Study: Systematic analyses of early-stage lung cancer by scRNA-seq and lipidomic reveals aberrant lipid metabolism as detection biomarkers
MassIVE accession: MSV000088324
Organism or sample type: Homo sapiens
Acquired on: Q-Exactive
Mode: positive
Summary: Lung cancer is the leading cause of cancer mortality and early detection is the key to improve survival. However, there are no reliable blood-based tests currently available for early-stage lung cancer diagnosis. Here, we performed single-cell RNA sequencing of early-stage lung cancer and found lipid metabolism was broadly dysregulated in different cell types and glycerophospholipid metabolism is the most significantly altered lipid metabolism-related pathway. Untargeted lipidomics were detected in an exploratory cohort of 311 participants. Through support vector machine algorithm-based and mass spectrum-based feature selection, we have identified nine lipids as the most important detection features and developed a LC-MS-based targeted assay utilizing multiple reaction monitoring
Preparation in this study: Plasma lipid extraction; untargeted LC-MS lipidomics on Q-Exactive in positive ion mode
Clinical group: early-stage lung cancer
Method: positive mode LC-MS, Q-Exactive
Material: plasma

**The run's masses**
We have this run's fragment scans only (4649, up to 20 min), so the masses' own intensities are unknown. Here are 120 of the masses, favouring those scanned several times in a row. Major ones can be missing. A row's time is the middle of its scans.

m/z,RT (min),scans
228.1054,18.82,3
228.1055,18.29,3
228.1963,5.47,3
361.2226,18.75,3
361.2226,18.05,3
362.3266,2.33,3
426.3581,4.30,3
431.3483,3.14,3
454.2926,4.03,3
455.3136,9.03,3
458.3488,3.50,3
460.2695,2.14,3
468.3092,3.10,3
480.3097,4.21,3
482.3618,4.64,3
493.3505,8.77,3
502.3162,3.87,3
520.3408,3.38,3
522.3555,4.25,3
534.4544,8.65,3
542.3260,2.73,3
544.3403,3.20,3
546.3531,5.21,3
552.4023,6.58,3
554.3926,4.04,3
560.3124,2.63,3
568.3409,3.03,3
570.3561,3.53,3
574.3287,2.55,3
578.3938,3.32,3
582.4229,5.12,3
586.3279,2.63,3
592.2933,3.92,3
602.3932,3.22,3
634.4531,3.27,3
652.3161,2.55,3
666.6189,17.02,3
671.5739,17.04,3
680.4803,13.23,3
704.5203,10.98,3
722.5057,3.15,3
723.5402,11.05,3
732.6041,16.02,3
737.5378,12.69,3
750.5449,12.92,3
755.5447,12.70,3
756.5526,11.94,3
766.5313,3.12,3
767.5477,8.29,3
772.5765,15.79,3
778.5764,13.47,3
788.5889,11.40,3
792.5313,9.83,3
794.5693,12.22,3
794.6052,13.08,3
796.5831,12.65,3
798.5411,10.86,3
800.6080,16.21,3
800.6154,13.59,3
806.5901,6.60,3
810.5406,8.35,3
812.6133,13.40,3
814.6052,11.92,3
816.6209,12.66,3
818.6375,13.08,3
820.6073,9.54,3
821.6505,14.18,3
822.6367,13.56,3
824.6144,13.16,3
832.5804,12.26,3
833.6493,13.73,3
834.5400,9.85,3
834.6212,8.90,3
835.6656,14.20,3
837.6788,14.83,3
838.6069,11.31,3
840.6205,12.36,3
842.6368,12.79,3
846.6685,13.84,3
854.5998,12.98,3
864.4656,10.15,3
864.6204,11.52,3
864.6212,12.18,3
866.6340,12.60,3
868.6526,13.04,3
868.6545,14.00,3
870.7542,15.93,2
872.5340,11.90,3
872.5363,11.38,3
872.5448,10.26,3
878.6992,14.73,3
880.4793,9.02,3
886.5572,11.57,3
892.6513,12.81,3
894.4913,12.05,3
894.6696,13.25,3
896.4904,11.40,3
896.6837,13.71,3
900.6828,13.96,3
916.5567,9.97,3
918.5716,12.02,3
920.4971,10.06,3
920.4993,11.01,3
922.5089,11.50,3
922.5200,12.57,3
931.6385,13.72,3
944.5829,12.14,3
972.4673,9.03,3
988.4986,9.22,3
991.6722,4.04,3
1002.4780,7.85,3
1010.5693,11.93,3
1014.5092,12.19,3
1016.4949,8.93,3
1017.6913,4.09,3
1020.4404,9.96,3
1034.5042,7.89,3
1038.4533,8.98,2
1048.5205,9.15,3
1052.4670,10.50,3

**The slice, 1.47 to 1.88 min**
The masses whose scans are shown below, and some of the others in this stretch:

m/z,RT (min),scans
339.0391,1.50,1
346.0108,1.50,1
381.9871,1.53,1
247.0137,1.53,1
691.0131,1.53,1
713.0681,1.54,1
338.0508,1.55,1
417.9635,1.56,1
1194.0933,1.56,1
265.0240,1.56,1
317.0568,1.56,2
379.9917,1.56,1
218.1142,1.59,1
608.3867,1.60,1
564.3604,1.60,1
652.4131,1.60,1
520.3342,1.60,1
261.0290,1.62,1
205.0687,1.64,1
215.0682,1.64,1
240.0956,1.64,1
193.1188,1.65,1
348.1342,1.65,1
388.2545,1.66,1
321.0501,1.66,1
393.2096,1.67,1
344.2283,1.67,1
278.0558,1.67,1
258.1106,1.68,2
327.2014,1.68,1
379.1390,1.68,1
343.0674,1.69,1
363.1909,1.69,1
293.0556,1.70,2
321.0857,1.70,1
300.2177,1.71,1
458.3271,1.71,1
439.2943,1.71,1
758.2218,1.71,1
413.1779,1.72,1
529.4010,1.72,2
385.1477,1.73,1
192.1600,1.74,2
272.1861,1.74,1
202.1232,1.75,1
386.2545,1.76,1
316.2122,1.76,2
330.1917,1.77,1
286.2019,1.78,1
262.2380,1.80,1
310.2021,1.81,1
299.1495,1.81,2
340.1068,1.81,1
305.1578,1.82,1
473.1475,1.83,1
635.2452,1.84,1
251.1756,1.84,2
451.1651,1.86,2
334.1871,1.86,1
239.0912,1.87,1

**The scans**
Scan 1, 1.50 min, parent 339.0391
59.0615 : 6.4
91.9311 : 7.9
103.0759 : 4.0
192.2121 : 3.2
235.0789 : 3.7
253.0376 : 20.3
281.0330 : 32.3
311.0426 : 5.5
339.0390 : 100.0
Reads as metal adduct ion.

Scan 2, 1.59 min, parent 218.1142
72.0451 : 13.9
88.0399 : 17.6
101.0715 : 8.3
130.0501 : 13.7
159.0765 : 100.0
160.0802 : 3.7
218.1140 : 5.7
C8H16N3O4+; most likely C8H15N3O4 as [M+H]+. No structure assigned.
Peak assignments:
- 218.1140: C8H16N3O4+ precursor
- 159.0765: C6H11N2O3+ (loss of C2H5NO)
- 130.0501: C5H8NO3+ (loss of C3H8N2O)
- 101.0715: C4H9N2O+
- 88.0399: C3H6NO2+
- 72.0451: C3H6NO+
Candidates for C8H15N3O4 [M+H]+, with the chance of each:
- 5-amino-2-[(3-amino-3-oxopropyl)amino]-5-oxopentanoic acid, NC(=O)CCNC(CCC(N)=O)C(=O)O, p=14%
- CC(CC(N)=O)NC(CC(N)=O)C(=O)O, p=10%
- 2-[bis(3-amino-3-oxopropyl)amino]acetic acid, NC(=O)CCN(CCC(N)=O)CC(=O)O, p=8%
- not listed, p=68%

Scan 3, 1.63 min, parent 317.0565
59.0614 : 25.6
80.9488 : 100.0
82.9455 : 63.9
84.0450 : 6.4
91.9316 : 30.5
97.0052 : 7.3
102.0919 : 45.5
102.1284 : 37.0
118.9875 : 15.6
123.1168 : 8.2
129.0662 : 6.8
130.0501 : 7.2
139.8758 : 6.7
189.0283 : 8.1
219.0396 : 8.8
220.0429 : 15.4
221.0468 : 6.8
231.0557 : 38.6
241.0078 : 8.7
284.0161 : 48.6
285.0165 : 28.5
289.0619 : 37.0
Neutral losses: CO to 289.0619, C3H2O3 to 231.0557. Small ions: 102.1284 C6H16N+, 84.0450 C4H6NO+, 59.0614 C2H7N2+.

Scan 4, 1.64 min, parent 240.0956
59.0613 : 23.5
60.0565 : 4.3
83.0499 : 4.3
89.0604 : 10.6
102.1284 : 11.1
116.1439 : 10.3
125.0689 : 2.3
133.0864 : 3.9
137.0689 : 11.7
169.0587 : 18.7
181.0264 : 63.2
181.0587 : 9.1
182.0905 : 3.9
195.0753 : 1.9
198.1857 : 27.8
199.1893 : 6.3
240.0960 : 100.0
Appears at about the same time as scan 2, and the two masses fit one molecule, C8H15N3O4, as [M+H]+ there and [M+Na]+ here. Going by this scan only: Small ions: 89.0604 C4H9O2+, 59.0613 C2H7N2+. Commonly read as 89.0604 (polyethylene glycol unit), though other structures fit.

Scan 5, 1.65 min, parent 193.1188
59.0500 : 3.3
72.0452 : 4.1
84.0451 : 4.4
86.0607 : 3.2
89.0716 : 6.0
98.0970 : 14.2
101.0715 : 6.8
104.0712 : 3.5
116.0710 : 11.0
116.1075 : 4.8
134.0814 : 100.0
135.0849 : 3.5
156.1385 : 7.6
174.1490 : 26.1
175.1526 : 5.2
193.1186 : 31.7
C7H17N2O4+; most likely C7H16N2O4 as [M+H]+. No structure assigned.
Peak assignments:
- 193.1186: C7H17N2O4+ precursor
- 134.0814: C5H12NO3+ (loss of C2H5NO)
- 116.1075: C6H14NO+ (loss of CH3NO3)
- 116.0710: C5H10NO2+ (loss of C2H7NO2)
- 101.0715: C4H9N2O+ (loss of C3H8O3)
- 98.0970: C6H12N+ (loss of CH5NO4)
- 89.0716: C3H9N2O+
- 84.0451: C4H6NO+
- 72.0452: C3H6NO+
Candidates for C7H16N2O4 [M+H]+, with the chance of each:
- NC(=O)CCNC(CO)(CO)CO, p=40%
- NC(=O)CCNCC(O)C(O)CO (in silico), p=3%
- not listed, p=57%

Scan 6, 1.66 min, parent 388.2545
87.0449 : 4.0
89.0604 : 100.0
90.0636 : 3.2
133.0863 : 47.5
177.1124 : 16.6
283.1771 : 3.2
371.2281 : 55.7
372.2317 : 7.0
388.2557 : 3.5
C16H34O9, seen as [M+NH4]+; assigned to Octaethylene glycol, OCCOCCOCCOCCOCCOCCOCCOCCO.
Peak assignments:
- 388.2557: C16H38NO9+ precursor
- 371.2281: C16H35O9+ (loss of NH3)
- 177.1124: C8H17O4+ (piece *CCOCCOCCOCCO)
- 133.0863: C6H13O3+ (piece *CCOCCOCCO)
- 89.0604: C4H9O2+ (piece *CCOCCO)
- 87.0449: C4H7O2+
Candidates for C16H34O9 [M+NH4]+, with the chance of each:
- Octaethylene glycol, OCCOCCOCCOCCOCCOCCOCCOCCO, p=92%
- not listed, p=8%

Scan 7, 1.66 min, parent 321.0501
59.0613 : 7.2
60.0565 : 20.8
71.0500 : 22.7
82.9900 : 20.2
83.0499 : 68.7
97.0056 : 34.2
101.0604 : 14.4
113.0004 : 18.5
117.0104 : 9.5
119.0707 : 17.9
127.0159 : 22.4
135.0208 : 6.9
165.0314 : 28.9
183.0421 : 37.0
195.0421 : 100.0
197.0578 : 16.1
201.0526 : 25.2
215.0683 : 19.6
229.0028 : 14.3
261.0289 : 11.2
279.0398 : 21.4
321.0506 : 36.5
Formula candidates: C8H19O9P2+, score 0.31. Neutral losses: C2H2O to 279.0398, C2H4O2 to 261.0289. Small ions: 119.0707 C5H11O3+, 59.0613 C2H7N2+.

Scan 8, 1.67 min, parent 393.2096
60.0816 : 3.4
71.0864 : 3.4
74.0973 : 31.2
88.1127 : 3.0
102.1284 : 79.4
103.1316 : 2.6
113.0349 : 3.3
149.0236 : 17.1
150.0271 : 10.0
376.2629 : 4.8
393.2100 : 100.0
Elutes with scan 6, and the two masses fit one molecule, C16H34O9, as [M+NH4]+ there and [M+Na]+ here. That would make the ion C16H34NaO9+.

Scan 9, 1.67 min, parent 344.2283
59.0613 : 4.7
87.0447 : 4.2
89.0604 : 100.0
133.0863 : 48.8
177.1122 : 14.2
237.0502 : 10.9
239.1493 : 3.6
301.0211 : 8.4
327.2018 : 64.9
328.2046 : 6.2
C14H30O8, seen as [M+NH4]+; assigned to heptaethylene glycol, OCCOCCOCCOCCOCCOCCOCCO.
Peak assignments:
- 327.2018: C14H31O8+ (loss of NH3)
- 177.1122: C8H17O4+ (piece *CCOCCOCCOCCO)
- 133.0863: C6H13O3+ (piece *CCOCCOCCO)
- 89.0604: C4H9O2+ (piece *CCOCCO)
- 87.0447: C4H7O2+
Candidates for C14H30O8 [M+NH4]+, with the chance of each:
- heptaethylene glycol, OCCOCCOCCOCCOCCOCCOCCO, p=95%
- not listed, p=5%

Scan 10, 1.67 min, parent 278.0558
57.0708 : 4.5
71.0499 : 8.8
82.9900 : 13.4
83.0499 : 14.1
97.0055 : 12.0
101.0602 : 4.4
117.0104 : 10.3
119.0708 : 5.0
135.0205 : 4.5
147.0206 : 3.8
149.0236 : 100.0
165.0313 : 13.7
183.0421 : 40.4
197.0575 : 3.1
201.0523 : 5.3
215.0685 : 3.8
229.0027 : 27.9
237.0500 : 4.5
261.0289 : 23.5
Best ion formula, uncertain: C6H18NO7P2+.
Peak assignments:
- 261.0289: C6H15O7P2+ (loss of NH3)
- 229.0027: C5H11O6P2+
- 165.0313: C5H10O4P+
- 135.0205: C4H8O3P+
- 119.0708: C5H11O3+
- 101.0602: C5H9O2+
- 97.0055: CH6O3P+
- 83.0499: C5H7O+
- 82.9900: H4O3P+
- 71.0499: C4H7O+
- 57.0708: C4H9+

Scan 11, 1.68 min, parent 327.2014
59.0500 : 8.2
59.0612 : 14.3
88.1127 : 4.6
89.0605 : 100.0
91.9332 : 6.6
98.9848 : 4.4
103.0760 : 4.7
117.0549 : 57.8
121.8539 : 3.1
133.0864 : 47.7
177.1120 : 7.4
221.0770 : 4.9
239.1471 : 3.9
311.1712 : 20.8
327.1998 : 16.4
Comes out with scan 9, and together they fit one molecule, C14H30O8, as [M+NH4]+ there and [M+H]+ here. Tentatively heptaethylene glycol, OCCOCCOCCOCCOCCOCCOCCO (C14H30O8, [M+H]+).
Peak assignments:
- 327.1998: C14H31O8+ precursor
- 311.1712: C13H27O8+ (loss of CH4)
- 177.1120: C8H17O4+
- 133.0864: C6H13O3+
- 117.0549: C5H9O3+
- 103.0760: C5H11O2+
- 89.0605: C4H9O2+
- 59.0500: C3H7O+
Candidates for C14H30O8 [M+H]+, with the chance of each:
- heptaethylene glycol, OCCOCCOCCOCCOCCOCCOCCO, p=67%
- not listed, p=33%

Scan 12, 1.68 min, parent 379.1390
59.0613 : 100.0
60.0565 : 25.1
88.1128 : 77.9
Small ions: 88.1128 C5H14N+, 59.0613 C2H7N2+.

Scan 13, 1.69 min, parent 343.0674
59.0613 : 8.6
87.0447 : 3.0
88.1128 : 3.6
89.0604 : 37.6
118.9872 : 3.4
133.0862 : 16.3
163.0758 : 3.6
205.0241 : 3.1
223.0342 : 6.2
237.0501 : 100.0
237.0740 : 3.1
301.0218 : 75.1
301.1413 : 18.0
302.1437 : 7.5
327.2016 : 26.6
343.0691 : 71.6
Neutral losses: C3H6 to 301.0218. Small ions: 89.0604 C4H9O2+, 59.0613 C2H7N2+. Commonly read as 89.0604 (polyethylene glycol unit), though other structures fit.

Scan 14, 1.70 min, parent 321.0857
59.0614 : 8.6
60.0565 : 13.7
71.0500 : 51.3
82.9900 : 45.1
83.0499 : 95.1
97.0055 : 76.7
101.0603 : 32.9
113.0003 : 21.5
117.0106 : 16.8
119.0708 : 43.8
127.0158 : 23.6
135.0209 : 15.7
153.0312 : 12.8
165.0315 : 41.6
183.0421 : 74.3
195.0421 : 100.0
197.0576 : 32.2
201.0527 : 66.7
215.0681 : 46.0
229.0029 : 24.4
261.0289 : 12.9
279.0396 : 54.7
Best ion formula, uncertain: C9H23O8P2+.
Peak assignments:
- 279.0396: C6H17O8P2+ (loss of C3H6)
- 261.0289: C6H15O7P2+ (loss of C3H8O)
- 197.0576: C6H14O5P+
- 195.0421: C6H12O5P+
- 183.0421: C5H12O5P+
- 165.0315: C5H10O4P+
- 153.0312: C4H10O4P+
- 135.0209: C4H8O3P+
- 127.0158: C2H8O4P+
- 119.0708: C5H11O3+
- 113.0003: CH6O4P+
- 101.0603: C5H9O2+
- 97.0055: CH6O3P+
- 83.0499: C5H7O+
- 82.9900: H4O3P+
- 71.0500: C4H7O+
Candidates for C9H22O8P2 [M+H]+, with the chance of each:
- COP(O)OCC(CO)(CO)COP(O)OC(C)C (in silico), p=17%
- not listed, p=83%

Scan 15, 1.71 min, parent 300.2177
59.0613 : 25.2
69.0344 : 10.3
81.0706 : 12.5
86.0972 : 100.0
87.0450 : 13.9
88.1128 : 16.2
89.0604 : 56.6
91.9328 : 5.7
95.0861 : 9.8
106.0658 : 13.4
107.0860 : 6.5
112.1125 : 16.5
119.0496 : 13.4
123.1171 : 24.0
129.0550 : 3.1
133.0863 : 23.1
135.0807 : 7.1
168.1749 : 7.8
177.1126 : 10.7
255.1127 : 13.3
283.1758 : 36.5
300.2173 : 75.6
Small ions: 168.1749 C11H22N+, 112.1125 C7H14N+, 107.0860 C8H11+, 95.0861 C7H11+, 89.0604 C4H9O2+, 88.1128 C5H14N+, 87.0450 C4H7O2+, 86.0972 C5H12N+, 81.0706 C6H9+, 59.0613 C2H7N2+. Commonly read as 89.0604 (polyethylene glycol unit), 86.0972 (leucine or isoleucine immonium), though other structures fit.

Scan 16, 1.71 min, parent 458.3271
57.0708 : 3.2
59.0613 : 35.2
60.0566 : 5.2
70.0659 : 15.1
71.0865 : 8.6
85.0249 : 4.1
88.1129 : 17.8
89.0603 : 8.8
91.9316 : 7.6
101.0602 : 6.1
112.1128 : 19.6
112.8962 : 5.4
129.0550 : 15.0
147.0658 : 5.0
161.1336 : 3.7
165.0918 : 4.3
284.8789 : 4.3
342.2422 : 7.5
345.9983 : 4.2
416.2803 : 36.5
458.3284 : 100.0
Neutral losses: C3H6 to 416.2803. Small ions: 161.1336 C12H17+, 112.1128 C7H14N+, 89.0603 C4H9O2+, 88.1129 C5H14N+, 71.0865 C5H11+, 70.0659 C4H8N+, 59.0613 C2H7N2+, 57.0708 C4H9+. Commonly read as 89.0603 (polyethylene glycol unit), 70.0659 (proline immonium), though other structures fit.

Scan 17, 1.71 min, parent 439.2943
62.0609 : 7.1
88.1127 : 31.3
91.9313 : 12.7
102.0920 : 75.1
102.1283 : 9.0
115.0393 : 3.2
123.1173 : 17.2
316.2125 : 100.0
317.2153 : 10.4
Small ions: 123.1173 C9H15+, 102.1283 C6H16N+, 88.1127 C5H14N+, 62.0609 C2H8NO+.

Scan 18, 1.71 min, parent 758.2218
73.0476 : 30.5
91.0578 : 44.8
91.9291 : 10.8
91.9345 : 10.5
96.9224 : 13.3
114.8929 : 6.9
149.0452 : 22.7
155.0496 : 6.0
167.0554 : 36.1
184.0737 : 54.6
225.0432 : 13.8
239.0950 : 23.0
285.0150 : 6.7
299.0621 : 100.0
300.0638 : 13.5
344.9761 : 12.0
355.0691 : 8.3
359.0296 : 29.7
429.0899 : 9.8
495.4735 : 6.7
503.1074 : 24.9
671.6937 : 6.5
Reads as siloxane background ion.

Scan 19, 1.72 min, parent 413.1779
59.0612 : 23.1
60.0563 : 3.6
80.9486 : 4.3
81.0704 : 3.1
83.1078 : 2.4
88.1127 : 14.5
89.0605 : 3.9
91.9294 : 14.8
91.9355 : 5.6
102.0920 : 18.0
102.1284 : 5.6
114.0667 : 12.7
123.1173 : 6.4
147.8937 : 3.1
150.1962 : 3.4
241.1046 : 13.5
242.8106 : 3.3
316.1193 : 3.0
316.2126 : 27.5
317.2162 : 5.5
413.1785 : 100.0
Composition C18H30NaO9+; not identified further. This ion alone may not settle the call.

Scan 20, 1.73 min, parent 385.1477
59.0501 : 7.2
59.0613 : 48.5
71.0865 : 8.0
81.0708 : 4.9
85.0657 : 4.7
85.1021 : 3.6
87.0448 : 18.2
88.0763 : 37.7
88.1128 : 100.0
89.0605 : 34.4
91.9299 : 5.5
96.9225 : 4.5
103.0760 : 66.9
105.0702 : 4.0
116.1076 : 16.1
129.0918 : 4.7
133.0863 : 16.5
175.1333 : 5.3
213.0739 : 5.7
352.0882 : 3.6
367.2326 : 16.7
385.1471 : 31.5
C16H26NaO9+; most likely C16H26O9 as [M+Na]+. No structure assigned. Some main peaks are unassigned, so the spectrum may be mixed.

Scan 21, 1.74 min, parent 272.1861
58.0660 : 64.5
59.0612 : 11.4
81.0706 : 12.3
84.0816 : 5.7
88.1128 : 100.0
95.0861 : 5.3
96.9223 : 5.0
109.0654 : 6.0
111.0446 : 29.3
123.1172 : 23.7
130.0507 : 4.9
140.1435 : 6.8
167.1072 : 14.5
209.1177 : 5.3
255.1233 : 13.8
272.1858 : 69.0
C14H26NO4+; most likely C14H25NO4 as [M+H]+. No structure assigned.
Peak assignments:
- 272.1858: C14H26NO4+ precursor
- 209.1177: C12H17O3+
- 167.1072: C10H15O2+
- 140.1435: C9H18N+
- 130.0507: C5H8NO3+
- 123.1172: C9H15+
- 111.0446: C6H7O2+
- 109.0654: C7H9O+
- 95.0861: C7H11+
- 88.1128: C5H14N+
- 84.0816: C5H10N+
- 81.0706: C6H9+
- 58.0660: C3H8N+
Candidates for C14H25NO4 [M+H]+, with the chance of each:
- CC1(C)CC(OC(=O)CCCC(=O)O)CC(C)(C)N1, p=28%
- COC(=O)CCC(=O)OC1CC(C)(C)NC(C)(C)C1, p=20%
- not listed, p=52%

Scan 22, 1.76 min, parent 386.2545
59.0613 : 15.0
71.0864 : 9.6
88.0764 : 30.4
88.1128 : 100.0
Formula candidates: C21H32N5O2+, score 0.25. Small ions: 88.1128 C5H14N+, 88.0764 C4H10NO+, 71.0864 C5H11+, 59.0613 C2H7N2+.

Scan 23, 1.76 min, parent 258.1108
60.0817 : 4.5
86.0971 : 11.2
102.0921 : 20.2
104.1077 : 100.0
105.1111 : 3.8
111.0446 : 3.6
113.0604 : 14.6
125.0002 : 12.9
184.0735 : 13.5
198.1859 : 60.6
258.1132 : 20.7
Composition C8H21NO6P+; not identified further.
Peak assignments:
- 258.1132: C8H21NO6P+ precursor
- 125.0002: C2H6O4P+
- 113.0604: C6H9O2+
- 104.1077: C5H14NO+
- 102.0921: C5H12NO+
- 86.0971: C5H12N+
- 60.0817: C3H10N+

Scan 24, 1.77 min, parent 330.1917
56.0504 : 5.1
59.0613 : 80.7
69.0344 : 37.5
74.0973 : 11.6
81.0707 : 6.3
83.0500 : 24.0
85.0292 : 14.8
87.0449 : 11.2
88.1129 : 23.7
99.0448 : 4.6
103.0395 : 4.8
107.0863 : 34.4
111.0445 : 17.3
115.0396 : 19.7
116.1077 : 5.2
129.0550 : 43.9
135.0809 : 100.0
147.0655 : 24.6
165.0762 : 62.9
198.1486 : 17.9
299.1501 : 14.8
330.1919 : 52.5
Best ion formula, uncertain: C16H28NO6+.
Peak assignments:
- 330.1919: C16H28NO6+ precursor
- 299.1501: C15H23O6+ (loss of CH5N)
- 198.1486: C11H20NO2+
- 165.0762: C6H13O5+
- 147.0655: C6H11O4+
- 135.0809: C9H11O+
- 129.0550: C6H9O3+
- 116.1077: C6H14NO+
- 115.0396: C5H7O3+
- 111.0445: C6H7O2+
- 107.0863: C8H11+
- 103.0395: C4H7O3+
- 99.0448: C5H7O2+
- 88.1129: C5H14N+
- 87.0449: C4H7O2+
- 85.0292: C4H5O2+
- 83.0500: C5H7O+
- 81.0707: C6H9+
- 74.0973: C4H12N+
- 69.0344: C4H5O+
- 56.0504: C3H6N+

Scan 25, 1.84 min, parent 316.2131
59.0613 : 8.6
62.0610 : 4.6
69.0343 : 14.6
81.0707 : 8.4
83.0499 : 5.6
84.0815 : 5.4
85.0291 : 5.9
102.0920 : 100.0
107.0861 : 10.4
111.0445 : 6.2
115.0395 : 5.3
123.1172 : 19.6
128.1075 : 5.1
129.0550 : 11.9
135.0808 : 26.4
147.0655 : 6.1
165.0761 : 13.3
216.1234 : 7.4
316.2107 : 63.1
Best ion formula, uncertain: C16H30NO5+. A better scan would help confirm this.
Peak assignments:
- 316.2107: C16H30NO5+ precursor
- 216.1234: C10H18NO4+
- 165.0761: C6H13O5+
- 147.0655: C6H11O4+
- 135.0808: C9H11O+
- 129.0550: C6H9O3+
- 128.1075: C7H14NO+
- 123.1172: C9H15+
- 115.0395: C5H7O3+
- 111.0445: C6H7O2+
- 107.0861: C8H11+
- 102.0920: C5H12NO+
- 85.0291: C4H5O2+
- 84.0815: C5H10N+
- 83.0499: C5H7O+
- 81.0707: C6H9+
- 69.0343: C4H5O+
- 62.0610: C2H8NO+

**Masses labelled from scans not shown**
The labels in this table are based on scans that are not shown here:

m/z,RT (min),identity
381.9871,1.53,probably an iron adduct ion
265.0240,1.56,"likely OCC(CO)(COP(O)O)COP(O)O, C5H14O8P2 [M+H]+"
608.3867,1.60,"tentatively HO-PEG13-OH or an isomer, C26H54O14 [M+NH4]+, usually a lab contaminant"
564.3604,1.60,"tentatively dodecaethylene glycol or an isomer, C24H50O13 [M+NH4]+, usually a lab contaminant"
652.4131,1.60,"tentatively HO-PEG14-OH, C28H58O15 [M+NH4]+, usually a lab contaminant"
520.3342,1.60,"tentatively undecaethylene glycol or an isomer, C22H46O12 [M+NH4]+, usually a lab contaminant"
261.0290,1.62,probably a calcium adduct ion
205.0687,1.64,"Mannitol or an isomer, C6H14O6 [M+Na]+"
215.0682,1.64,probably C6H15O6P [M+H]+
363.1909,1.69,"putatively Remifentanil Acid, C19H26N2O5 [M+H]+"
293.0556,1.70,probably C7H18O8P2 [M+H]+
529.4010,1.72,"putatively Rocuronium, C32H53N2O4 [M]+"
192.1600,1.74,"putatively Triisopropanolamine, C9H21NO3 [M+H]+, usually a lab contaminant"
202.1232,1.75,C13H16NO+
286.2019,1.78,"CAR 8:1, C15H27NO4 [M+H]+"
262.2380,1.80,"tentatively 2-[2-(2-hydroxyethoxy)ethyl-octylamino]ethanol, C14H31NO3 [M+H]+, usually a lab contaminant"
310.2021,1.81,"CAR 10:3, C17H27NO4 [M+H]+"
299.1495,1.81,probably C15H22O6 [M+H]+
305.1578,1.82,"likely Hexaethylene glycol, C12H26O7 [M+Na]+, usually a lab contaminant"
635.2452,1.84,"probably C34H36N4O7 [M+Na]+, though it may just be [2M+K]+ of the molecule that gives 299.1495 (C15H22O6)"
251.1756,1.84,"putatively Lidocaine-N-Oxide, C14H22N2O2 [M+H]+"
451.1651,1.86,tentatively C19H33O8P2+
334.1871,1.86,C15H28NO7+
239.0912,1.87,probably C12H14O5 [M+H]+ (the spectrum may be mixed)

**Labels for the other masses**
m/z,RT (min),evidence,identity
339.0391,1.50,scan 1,probably a metal adduct ion
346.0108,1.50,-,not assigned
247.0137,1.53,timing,probably [M+H-H2O]+ of the molecule that gives 265.0240 (likely OCC(CO)(COP(O)O)COP(O)O)
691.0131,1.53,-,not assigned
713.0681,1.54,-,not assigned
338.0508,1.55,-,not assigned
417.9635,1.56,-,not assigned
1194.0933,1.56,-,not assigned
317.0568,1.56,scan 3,not assigned
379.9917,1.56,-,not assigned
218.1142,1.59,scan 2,probably C8H15N3O4 [M+H]+
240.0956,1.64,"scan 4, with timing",probably [M+Na]+ of the molecule that gives 218.1142 (C8H15N3O4)
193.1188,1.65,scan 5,probably C7H16N2O4 [M+H]+
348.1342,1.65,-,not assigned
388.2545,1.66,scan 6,"Octaethylene glycol, C16H34O9 [M+NH4]+, usually a lab contaminant"
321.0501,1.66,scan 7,not assigned
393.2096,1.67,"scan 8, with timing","probably [M+Na]+ of the molecule that gives 388.2545 (Octaethylene glycol), usually a lab contaminant"
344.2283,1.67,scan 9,"heptaethylene glycol, C14H30O8 [M+NH4]+, usually a lab contaminant"
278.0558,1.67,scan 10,tentatively C6H18NO7P2+
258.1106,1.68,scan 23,C8H21NO6P+
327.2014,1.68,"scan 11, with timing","probably [M+H]+ of the molecule that gives 344.2283 (heptaethylene glycol), usually a lab contaminant"
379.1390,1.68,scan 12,not assigned
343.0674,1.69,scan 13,not assigned
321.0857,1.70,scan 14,tentatively C9H23O8P2+
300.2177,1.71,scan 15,not assigned
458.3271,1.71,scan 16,not assigned
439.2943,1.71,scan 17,not assigned
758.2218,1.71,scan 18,probably a siloxane background ion
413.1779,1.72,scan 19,probably C18H30NaO9+
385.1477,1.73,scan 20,probably C16H26O9 [M+Na]+ (the spectrum may be mixed)
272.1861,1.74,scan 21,probably C14H25NO4 [M+H]+
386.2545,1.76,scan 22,not assigned
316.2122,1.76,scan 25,tentatively C16H30NO5+
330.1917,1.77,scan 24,tentatively C16H28NO6+
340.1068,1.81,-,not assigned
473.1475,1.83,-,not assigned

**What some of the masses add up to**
- At 1.56 min, 2 masses probably come from one molecule, likely OCC(CO)(COP(O)O)COP(O)O (C5H14O8P2): 265.0240 [M+H]+ and 247.0137 [M+H-H2O]+.
- At 1.59 min, 2 masses probably come from one molecule, C8H15N3O4: 218.1142 [M+H]+ and 240.0956 [M+Na]+.
- At 1.66 min, 2 masses probably come from one molecule, Octaethylene glycol (C16H34O9), usually a lab contaminant: 388.2545 [M+NH4]+ and 393.2096 [M+Na]+.
- At 1.67 min, 2 masses probably come from one molecule, heptaethylene glycol (C14H30O8), usually a lab contaminant: 344.2283 [M+NH4]+ and 327.2014 [M+H]+.